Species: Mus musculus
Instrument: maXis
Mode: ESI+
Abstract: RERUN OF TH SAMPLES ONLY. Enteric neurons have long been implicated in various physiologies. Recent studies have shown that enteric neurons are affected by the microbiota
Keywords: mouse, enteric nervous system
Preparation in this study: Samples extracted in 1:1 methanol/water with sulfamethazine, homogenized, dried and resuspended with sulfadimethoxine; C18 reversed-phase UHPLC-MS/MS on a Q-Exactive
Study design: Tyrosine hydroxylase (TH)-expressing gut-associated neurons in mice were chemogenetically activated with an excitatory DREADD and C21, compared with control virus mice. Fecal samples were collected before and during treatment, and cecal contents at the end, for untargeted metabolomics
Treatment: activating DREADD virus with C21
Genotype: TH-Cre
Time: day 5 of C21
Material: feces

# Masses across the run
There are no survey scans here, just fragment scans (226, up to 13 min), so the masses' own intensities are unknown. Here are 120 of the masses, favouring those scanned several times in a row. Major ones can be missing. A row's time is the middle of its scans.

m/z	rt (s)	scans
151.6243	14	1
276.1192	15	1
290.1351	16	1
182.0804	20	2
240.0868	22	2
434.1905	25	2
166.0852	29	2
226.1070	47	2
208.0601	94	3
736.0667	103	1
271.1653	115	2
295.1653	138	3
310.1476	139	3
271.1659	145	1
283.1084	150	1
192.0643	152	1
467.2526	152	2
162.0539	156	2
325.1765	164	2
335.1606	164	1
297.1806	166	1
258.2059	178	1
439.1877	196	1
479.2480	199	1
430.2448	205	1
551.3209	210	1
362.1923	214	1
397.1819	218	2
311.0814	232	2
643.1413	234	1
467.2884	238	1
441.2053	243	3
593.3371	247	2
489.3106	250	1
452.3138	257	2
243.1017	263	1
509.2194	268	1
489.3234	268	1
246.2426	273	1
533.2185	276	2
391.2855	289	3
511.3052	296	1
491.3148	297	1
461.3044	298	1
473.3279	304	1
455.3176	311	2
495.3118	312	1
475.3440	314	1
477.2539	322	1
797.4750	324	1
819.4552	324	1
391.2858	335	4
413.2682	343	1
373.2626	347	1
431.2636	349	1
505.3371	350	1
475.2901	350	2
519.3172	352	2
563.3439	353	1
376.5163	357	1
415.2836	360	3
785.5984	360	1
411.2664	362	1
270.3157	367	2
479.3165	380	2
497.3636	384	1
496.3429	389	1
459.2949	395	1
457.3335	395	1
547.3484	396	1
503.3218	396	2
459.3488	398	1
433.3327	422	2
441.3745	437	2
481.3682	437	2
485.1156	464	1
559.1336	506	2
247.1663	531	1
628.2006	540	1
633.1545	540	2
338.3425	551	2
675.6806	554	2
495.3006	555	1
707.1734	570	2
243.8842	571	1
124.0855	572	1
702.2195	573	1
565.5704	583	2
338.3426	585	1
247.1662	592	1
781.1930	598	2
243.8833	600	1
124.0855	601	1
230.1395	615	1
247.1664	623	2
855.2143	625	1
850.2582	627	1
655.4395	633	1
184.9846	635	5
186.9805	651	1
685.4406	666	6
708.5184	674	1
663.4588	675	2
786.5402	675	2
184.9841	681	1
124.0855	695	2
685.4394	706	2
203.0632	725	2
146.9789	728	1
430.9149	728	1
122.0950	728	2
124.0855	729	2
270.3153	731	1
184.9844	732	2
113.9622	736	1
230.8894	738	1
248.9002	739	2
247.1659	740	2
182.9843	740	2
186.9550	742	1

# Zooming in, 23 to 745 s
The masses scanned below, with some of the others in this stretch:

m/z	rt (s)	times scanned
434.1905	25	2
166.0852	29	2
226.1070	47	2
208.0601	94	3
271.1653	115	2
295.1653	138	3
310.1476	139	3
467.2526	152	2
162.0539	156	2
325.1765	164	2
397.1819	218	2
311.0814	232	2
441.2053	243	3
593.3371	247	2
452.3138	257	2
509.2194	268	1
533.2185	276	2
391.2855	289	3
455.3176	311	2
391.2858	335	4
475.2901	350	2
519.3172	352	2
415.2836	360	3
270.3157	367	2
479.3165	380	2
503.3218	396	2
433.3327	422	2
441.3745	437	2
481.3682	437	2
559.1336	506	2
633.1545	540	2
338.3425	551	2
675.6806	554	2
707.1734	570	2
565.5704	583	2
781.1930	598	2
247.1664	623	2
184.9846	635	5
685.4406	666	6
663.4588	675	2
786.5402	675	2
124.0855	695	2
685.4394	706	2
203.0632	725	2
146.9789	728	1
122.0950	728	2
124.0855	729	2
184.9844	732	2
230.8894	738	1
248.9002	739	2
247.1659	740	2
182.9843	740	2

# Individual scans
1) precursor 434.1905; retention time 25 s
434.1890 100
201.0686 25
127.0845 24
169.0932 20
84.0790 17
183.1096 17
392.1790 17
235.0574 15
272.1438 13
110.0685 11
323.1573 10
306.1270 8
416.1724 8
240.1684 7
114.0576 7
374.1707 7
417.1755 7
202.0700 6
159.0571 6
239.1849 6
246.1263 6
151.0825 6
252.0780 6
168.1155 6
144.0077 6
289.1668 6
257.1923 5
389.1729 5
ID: C17H32N5O4S2+; most likely C17H31N5O4S2 as [M+H]+. No structure assigned. A better scan would help confirm this. Confidence 0.81.
Peaks: 434.1890 = C17H32N5O4S2+ precursor; 416.1724 = C17H30N5O3S2+ loss of H2O; 306.1270 = C12H24N3O2S2+; 289.1668 = C12H25N4O2S+; 240.1684 = C12H22N3O2+; 239.1849 = C12H23N4O+; 183.1096 = C9H15N2O2+; 159.0571 = C6H11N2OS+; 127.0845 = C6H11N2O+; 110.0685 = C5H8N3+; 84.0790 = C5H10N+

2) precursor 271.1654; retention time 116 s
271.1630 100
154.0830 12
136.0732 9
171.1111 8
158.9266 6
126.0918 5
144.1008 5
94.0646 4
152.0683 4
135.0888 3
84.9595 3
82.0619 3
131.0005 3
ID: C13H23N2O4+; most likely C13H22N2O4 as [M+H]+. No structure assigned. A better scan would help confirm this. Confidence 0.72.
Peaks: 271.1630 = C13H23N2O4+ precursor; 171.1111 = C8H15N2O2+; 154.0830 = C8H12NO2+; 152.0683 = C8H10NO2+; 144.1008 = C7H14NO2+; 136.0732 = C8H10NO+; 135.0888 = C8H11N2+; 94.0646 = C6H8N+

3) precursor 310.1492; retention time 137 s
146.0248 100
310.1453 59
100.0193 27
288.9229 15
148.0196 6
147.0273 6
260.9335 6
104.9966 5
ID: Tentative composition C16H24NO3S+. Confidence 0.51.
Peaks: 310.1453 = C16H24NO3S+ precursor; 148.0196 = C8H6NS+; 146.0248 = C5H8NO2S+; 100.0193 = C4H6NS+
Structure candidates for C16H23NO3S [M+H]+, most likely first: 16% CCC(C)(C)c1ccc(OCC2NC(C(=O)O)CS2)cc1; 6% Cc1ccc(C(C)(C)C)c(OCC2NC(C(=O)O)CS2)c1; 78% something else

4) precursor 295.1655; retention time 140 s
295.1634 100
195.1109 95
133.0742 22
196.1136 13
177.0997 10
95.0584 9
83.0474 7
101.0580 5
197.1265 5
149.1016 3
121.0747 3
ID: Tentative composition C15H23N2O4+. Confidence 0.61.
Peaks: 295.1634 = C15H23N2O4+ precursor; 197.1265 = C10H17N2O2+ loss of C5H6O2; 195.1109 = C10H15N2O2+; 177.0997 = C10H13N2O+; 133.0742 = C8H9N2+; 101.0580 = C5H9O2+; 95.0584 = C5H7N2+; 83.0474 = C5H7O+

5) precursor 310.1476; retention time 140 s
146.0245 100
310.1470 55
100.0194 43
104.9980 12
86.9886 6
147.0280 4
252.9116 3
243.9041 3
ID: Ranked ion formulas (unconfirmed): C16H24NO3S+, score 0.64. The first would be C16H23NO3S as [M+H]+. Assuming C16H24NO3S+: assigned ions: 146.0245 C5H8NO2S+, 104.9980 C3H5O2S+, 100.0194 C4H6NS+, 86.9886 C3H3OS+.

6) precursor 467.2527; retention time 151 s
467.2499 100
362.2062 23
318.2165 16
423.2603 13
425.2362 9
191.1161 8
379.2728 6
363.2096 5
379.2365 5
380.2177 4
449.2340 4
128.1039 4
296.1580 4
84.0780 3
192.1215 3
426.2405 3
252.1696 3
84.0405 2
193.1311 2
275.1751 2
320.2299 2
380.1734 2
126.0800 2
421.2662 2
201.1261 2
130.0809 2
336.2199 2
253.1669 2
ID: Tentative composition C22H35N4O7+. Confidence 0.58.
Peaks: 467.2499 = C22H35N4O7+ precursor; 449.2340 = C22H33N4O6+ loss of H2O; 425.2362 = C20H33N4O6+ loss of C2H2O; 380.1734 = C18H26N3O6+ loss of C4H9NO; 362.2062 = C19H28N3O4+; 320.2299 = C18H30N3O2+; 318.2165 = C18H28N3O2+; 253.1669 = C17H21N2+; 201.1261 = C14H17O+; 193.1311 = C11H17N2O+; 191.1161 = C11H15N2O+
Structure candidates for C22H34N4O7 [M+H]+, most likely first: 23% CC(=O)NC(CCCCN=c1ccn(CCCCC(NC(C)=O)C(=O)O)c(C)c1O)C(=O)O; 77% something else

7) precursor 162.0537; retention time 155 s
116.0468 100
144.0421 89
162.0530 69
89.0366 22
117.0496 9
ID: C9H8NO2+; most likely C9H7NO2 as [M+H]+. No structure assigned. A better scan would help confirm this. Confidence 0.89.
Peaks: 162.0530 = C9H8NO2+ precursor; 144.0421 = C9H6NO+ loss of H2O; 116.0468 = C8H6N+ loss of CH2O2; 89.0366 = C7H5+ loss of C2H3NO2
Structure candidates for C9H7NO2 [M+H]+, most likely first: 18% 2,4-Quinolinediol, Oc1cc(O)c2ccccc2n1; 5% 2,8-Quinolinediol, O=c1ccc2cccc(O)c2[nH]1; 4% quinoline-2,6-diol, Oc1ccc2nc(O)ccc2c1; 3% 7-hydroxy-1H-quinolin-2-one, O=c1ccc2ccc(O)cc2[nH]1; 70% something else

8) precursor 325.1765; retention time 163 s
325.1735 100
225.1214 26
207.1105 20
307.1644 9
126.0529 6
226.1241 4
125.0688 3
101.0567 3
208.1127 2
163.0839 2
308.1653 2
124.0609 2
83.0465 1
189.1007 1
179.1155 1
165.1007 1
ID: C16H25N2O5+; most likely C16H24N2O5 as [M+H]+. No structure assigned. A better scan would help confirm this. Confidence 0.72.
Peaks: 325.1735 = C16H25N2O5+ precursor; 307.1644 = C16H23N2O4+ loss of H2O; 225.1214 = C11H17N2O3+; 207.1105 = C11H15N2O2+; 189.1007 = C11H13N2O+; 163.0839 = C9H11N2O+; 126.0529 = C6H8NO2+; 125.0688 = C6H9N2O+; 101.0567 = C5H9O2+; 83.0465 = C5H7O+

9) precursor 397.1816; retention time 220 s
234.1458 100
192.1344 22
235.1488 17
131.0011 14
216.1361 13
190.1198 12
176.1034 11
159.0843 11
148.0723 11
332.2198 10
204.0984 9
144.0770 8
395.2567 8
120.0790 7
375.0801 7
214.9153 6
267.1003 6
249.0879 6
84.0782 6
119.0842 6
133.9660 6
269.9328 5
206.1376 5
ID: Tentative composition C19H29N2O5S+. Confidence 0.81. Likely class: Carboxylic acids and derivatives.
Peaks: 234.1458 = C14H20NO2+; 216.1361 = C14H18NO+; 206.1376 = C9H20NO4+; 204.0984 = C12H14NO2+; 192.1344 = C12H18NO+; 190.1198 = C12H16NO+; 176.1034 = C11H14NO+; 148.0723 = C9H10NO+; 120.0790 = C8H10N+; 119.0842 = C9H11+; 84.0782 = C5H10N+

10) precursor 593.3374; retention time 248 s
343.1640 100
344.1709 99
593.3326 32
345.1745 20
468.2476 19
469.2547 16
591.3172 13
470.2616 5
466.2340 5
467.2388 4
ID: C33H45N4O6+; most likely C33H44N4O6 as [M+H]+. No structure assigned. Confidence 0.88. Likely class: Tetrapyrroles and derivatives.
Peaks: 593.3326 = C33H45N4O6+ precursor; 469.2547 = C28H37O6+; 467.2388 = C28H35O6+; 466.2340 = C31H32NO3+; 344.1709 = C22H22N3O+
Structure candidates for C33H44N4O6 [M+H]+, most likely first: 12% CCC1=C(C)C(=O)NC1CC1=NC(=Cc2[nH]c(CC3NC(=O)C(CC)C3C)c(C)c2CCC(=O)O)C(CCC(=O)O)=C1C (in silico); 4% CCC=C(C)C(Cc1[nH]c(C=C2N=C(CC3NC(=O)C(C)=C3CC)C(C)=C2CCC(=O)O)c(CCC(=O)O)c1C)NC=O; 84% something else

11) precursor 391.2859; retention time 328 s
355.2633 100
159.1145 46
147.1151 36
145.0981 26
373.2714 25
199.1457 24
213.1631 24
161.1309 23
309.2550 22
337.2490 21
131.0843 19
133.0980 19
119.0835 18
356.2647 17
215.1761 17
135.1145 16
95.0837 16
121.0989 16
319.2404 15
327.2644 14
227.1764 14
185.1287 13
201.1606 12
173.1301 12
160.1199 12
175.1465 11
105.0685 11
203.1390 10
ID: C24H39O4+; most likely C24H38O4 as [M+H]+. No structure assigned. Confidence 0.78. Likely class: Steroids and steroid derivatives.
Peaks: 373.2714 = C24H37O3+ loss of H2O; 337.2490 = C24H33O+ loss of 3 H2O; 327.2644 = C23H35O+ loss of CH2O2 + H2O; 319.2404 = C24H31+; 309.2550 = C23H33+; 227.1764 = C17H23+; 215.1761 = C16H23+; 213.1631 = C16H21+; 203.1390 = C14H19O+; 201.1606 = C15H21+; 199.1457 = C15H19+; 185.1287 = C14H17+; 175.1465 = C13H19+; 173.1301 = C13H17+; 161.1309 = C12H17+; 159.1145 = C12H15+; 147.1151 = C11H15+; 145.0981 = C11H13+; 135.1145 = C10H15+; 133.0980 = C10H13+; 131.0843 = C10H11+; 121.0989 = C9H13+; 119.0835 = C9H11+; 105.0685 = C8H9+; 95.0837 = C7H11+
Structure candidates, most likely first: 16% CC(CCC(=O)O)C1CCC2C3CC(=O)C4CC(O)CCC4(C)C3CCC12C as [M+H]+; 6% 3beta,7beta-Dihydroxychol-5-en-24-oic Acid, CC(CCC(=O)O)C1CCC2C3C(O)C=C4CC(O)CCC4(C)C3CCC12C as [M+H]+; 4% Muricholic acid, CC(CCC(=O)O)C1CCC2C3C(O)C(O)C4CC(O)CCC4(C)C3CCC12C as [M+H-H2O]+; 4% 12alpha-hydroxy-3-oxo-5beta-cholan-24-oate, CC(CCC(=O)O)C1CCC2C3CCC4CC(=O)CCC4(C)C3CC(O)C12C as [M+H]+; 70% something else

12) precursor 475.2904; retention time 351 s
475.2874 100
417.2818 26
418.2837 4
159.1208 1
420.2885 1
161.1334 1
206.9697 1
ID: Tentatively CCCCCCCCOCCOCCOCCOCCOCCOCCOCC(=O)O (C22H44O9, [M+Na]+). Confidence 0.62.
Structure candidates for C22H44O9 [M+Na]+, most likely first: 62% CCCCCCCCOCCOCCOCCOCCOCCOCCOCC(=O)O; 38% something else

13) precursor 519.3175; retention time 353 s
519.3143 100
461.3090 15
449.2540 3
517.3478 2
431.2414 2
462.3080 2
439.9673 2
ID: Tentatively CCCCCCCCOCCOCCOCCOCCOCCOCCOCCOCC(=O)O (C24H48O10, [M+Na]+). A better scan would help confirm this. Confidence 0.54.
Peaks: 461.3090 = C24H45O8+
Structure candidates for C24H48O10 [M+Na]+, most likely first: 54% CCCCCCCCOCCOCCOCCOCCOCCOCCOCCOCC(=O)O; 46% something else

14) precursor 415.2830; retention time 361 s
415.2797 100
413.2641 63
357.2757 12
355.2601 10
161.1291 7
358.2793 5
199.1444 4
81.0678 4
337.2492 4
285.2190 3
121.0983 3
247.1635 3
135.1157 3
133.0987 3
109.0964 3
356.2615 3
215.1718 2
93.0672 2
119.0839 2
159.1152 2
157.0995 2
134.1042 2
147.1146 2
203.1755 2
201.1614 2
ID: The ion is C24H40NaO4+.

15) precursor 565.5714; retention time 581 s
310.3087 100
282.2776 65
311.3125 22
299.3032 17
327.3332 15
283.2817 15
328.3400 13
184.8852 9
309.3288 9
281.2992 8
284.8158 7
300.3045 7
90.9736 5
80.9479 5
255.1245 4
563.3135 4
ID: Tentatively N-[2-(hexadecanoylamino)ethyl]octadecanamide, CCCCCCCCCCCCCCCCCC(=O)NCCNC(=O)CCCCCCCCCCCCCCC or a related isomer (C36H72N2O2, [M+H]+). A better scan would help confirm this. Confidence 0.65.
Peaks: 327.3332 = C20H43N2O+; 310.3087 = C20H40NO+; 299.3032 = C18H39N2O+; 282.2776 = C18H36NO+

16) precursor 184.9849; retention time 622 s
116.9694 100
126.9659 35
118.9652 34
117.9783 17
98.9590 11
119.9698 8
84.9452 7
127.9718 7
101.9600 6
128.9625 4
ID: Likely inorganic or metal-containing ion. Confidence 0.80.

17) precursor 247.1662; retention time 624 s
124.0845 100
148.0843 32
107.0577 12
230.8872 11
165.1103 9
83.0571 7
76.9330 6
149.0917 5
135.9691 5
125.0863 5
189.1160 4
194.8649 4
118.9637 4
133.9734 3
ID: Tentative composition C12H19N6+. Confidence 0.74.
Peaks: 165.1103 = C8H13N4+ loss of C4H6N2; 148.0843 = C8H10N3+ loss of C4H9N3; 124.0845 = C6H10N3+; 107.0577 = C6H7N2+

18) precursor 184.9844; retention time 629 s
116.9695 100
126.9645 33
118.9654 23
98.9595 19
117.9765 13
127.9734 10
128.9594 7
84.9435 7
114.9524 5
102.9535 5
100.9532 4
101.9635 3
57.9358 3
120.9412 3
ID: Likely inorganic or metal-containing ion. Confidence 0.80.

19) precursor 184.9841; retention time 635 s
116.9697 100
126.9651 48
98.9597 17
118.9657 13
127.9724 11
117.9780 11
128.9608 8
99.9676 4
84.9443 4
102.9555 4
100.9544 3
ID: Likely inorganic or metal-containing ion. Confidence 0.80.

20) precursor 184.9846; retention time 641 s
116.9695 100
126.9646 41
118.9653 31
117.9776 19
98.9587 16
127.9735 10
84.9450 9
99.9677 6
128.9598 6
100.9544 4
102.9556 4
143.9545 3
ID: Likely inorganic or metal-containing ion. Confidence 0.80.

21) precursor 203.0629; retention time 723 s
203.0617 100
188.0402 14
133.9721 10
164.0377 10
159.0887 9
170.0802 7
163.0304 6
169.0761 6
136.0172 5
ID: The ion is C11H11N2S+. A better scan would help confirm this. Confidence 0.94.
Peaks: 203.0617 = C11H11N2S+ precursor; 163.0304 = C8H7N2S+ loss of C3H4; 159.0887 = C10H11N2+ loss of CS
Structure candidates for C11H10N2S [M+H]+, most likely first: 10% 1,6-dimethyl-[1,3]thiazolo[3,2-a]benzimidazole, Cc1ccc2c(c1)nc1scc(C)n12; 4% Cc1ccc2nc3scc(C)n3c2c1 (in silico); 86% something else

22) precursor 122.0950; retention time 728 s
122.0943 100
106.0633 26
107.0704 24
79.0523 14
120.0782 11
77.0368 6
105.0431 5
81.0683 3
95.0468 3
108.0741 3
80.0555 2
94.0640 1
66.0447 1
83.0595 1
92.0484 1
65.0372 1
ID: C8H12N+; most likely C8H11N as [M+H]+. No structure assigned. Confidence 0.89.
Peaks: 122.0943 = C8H12N+ precursor; 106.0633 = C7H8N+ loss of CH4; 94.0640 = C6H8N+ loss of C2H4; 81.0683 = C6H9+ loss of C2H3N; 79.0523 = C6H7+ loss of C2H5N; 77.0368 = C6H5+ loss of C2H7N
Structure candidates for C8H11N [M+H]+, most likely first: 21% 2,4,6-Trimethylpyridine, Cc1cc(C)nc(C)c1; 4% 3,5-Xylidine, Cc1cc(C)cc(N)c1; 3% 2,3-Xylidine, Cc1cccc(N)c1C; 3% 2,4-Dimethylaniline, Cc1ccc(N)c(C)c1; 69% something else

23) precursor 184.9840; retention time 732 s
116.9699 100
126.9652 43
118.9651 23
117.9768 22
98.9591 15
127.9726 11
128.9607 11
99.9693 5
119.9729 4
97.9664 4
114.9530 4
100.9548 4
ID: Likely inorganic or metal-containing ion. Confidence 0.80.

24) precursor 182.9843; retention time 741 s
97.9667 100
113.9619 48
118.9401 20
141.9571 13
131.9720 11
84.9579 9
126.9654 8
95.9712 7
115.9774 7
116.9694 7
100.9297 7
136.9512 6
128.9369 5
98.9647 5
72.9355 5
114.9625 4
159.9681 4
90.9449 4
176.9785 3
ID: Likely inorganic or metal-containing ion. Confidence 0.80.

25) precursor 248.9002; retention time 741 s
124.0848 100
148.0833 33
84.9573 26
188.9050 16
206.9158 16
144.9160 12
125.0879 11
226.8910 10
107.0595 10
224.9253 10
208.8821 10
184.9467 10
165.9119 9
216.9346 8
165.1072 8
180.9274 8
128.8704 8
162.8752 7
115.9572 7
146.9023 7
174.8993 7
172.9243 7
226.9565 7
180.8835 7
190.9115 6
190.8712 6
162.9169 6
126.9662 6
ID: Likely inorganic or metal-containing ion. Confidence 0.80.

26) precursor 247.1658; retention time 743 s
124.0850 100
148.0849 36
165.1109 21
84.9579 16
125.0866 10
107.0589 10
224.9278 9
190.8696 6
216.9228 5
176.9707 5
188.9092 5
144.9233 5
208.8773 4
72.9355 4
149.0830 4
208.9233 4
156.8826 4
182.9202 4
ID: Tentative composition C12H19N6+. A better scan would help confirm this. Confidence 0.88.
Peaks: 165.1109 = C8H13N4+ loss of C4H6N2; 148.0849 = C8H10N3+ loss of C4H9N3; 124.0850 = C6H10N3+; 107.0589 = C6H7N2+

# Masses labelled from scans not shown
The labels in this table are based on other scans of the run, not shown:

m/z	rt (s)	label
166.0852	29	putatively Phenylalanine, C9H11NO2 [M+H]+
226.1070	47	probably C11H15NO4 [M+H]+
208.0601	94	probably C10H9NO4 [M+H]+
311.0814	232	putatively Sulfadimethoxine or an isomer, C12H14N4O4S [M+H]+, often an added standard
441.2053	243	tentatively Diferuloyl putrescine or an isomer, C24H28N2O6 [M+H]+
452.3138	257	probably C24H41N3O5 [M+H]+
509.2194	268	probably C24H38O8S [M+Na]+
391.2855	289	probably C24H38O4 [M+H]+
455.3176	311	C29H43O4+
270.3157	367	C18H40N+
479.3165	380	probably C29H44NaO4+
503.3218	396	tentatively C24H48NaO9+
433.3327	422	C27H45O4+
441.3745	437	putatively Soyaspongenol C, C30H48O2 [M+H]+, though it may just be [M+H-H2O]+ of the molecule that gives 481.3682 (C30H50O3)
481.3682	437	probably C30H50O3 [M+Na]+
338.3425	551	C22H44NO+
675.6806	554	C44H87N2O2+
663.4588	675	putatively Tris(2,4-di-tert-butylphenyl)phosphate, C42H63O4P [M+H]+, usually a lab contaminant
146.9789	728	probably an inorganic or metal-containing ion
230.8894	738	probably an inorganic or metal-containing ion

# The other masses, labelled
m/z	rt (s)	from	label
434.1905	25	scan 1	probably C17H31N5O4S2 [M+H]+
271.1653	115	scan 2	probably C13H22N2O4 [M+H]+
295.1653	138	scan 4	tentatively C15H23N2O4+
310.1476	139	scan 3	tentatively C16H24NO3S+
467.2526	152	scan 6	tentatively C22H35N4O7+
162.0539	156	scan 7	probably C9H7NO2 [M+H]+
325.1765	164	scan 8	probably C16H24N2O5 [M+H]+
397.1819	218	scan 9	tentatively C19H29N2O5S+
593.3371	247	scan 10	probably C33H44N4O6 [M+H]+
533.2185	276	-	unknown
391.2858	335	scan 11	probably C24H38O4 [M+H]+
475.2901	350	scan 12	tentatively CCCCCCCCOCCOCCOCCOCCOCCOCCOCC(=O)O, C22H44O9 [M+Na]+, usually a lab contaminant
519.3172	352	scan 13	tentatively CCCCCCCCOCCOCCOCCOCCOCCOCCOCCOCC(=O)O, C24H48O10 [M+Na]+, usually a lab contaminant
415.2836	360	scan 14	probably C24H40NaO4+
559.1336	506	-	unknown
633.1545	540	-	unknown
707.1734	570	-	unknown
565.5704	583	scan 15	tentatively N-[2-(hexadecanoylamino)ethyl]octadecanamide or an isomer, C36H72N2O2 [M+H]+, usually a lab contaminant
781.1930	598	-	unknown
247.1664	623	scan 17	tentatively C12H19N6+
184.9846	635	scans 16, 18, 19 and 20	probably an inorganic or metal-containing ion
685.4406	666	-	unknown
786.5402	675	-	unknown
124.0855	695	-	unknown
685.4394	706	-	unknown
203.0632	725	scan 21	probably C11H11N2S+
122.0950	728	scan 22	probably C8H11N [M+H]+
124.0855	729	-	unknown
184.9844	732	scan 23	probably an inorganic or metal-containing ion
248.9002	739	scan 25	probably an inorganic or metal-containing ion
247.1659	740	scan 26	tentatively C12H19N6+
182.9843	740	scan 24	probably an inorganic or metal-containing ion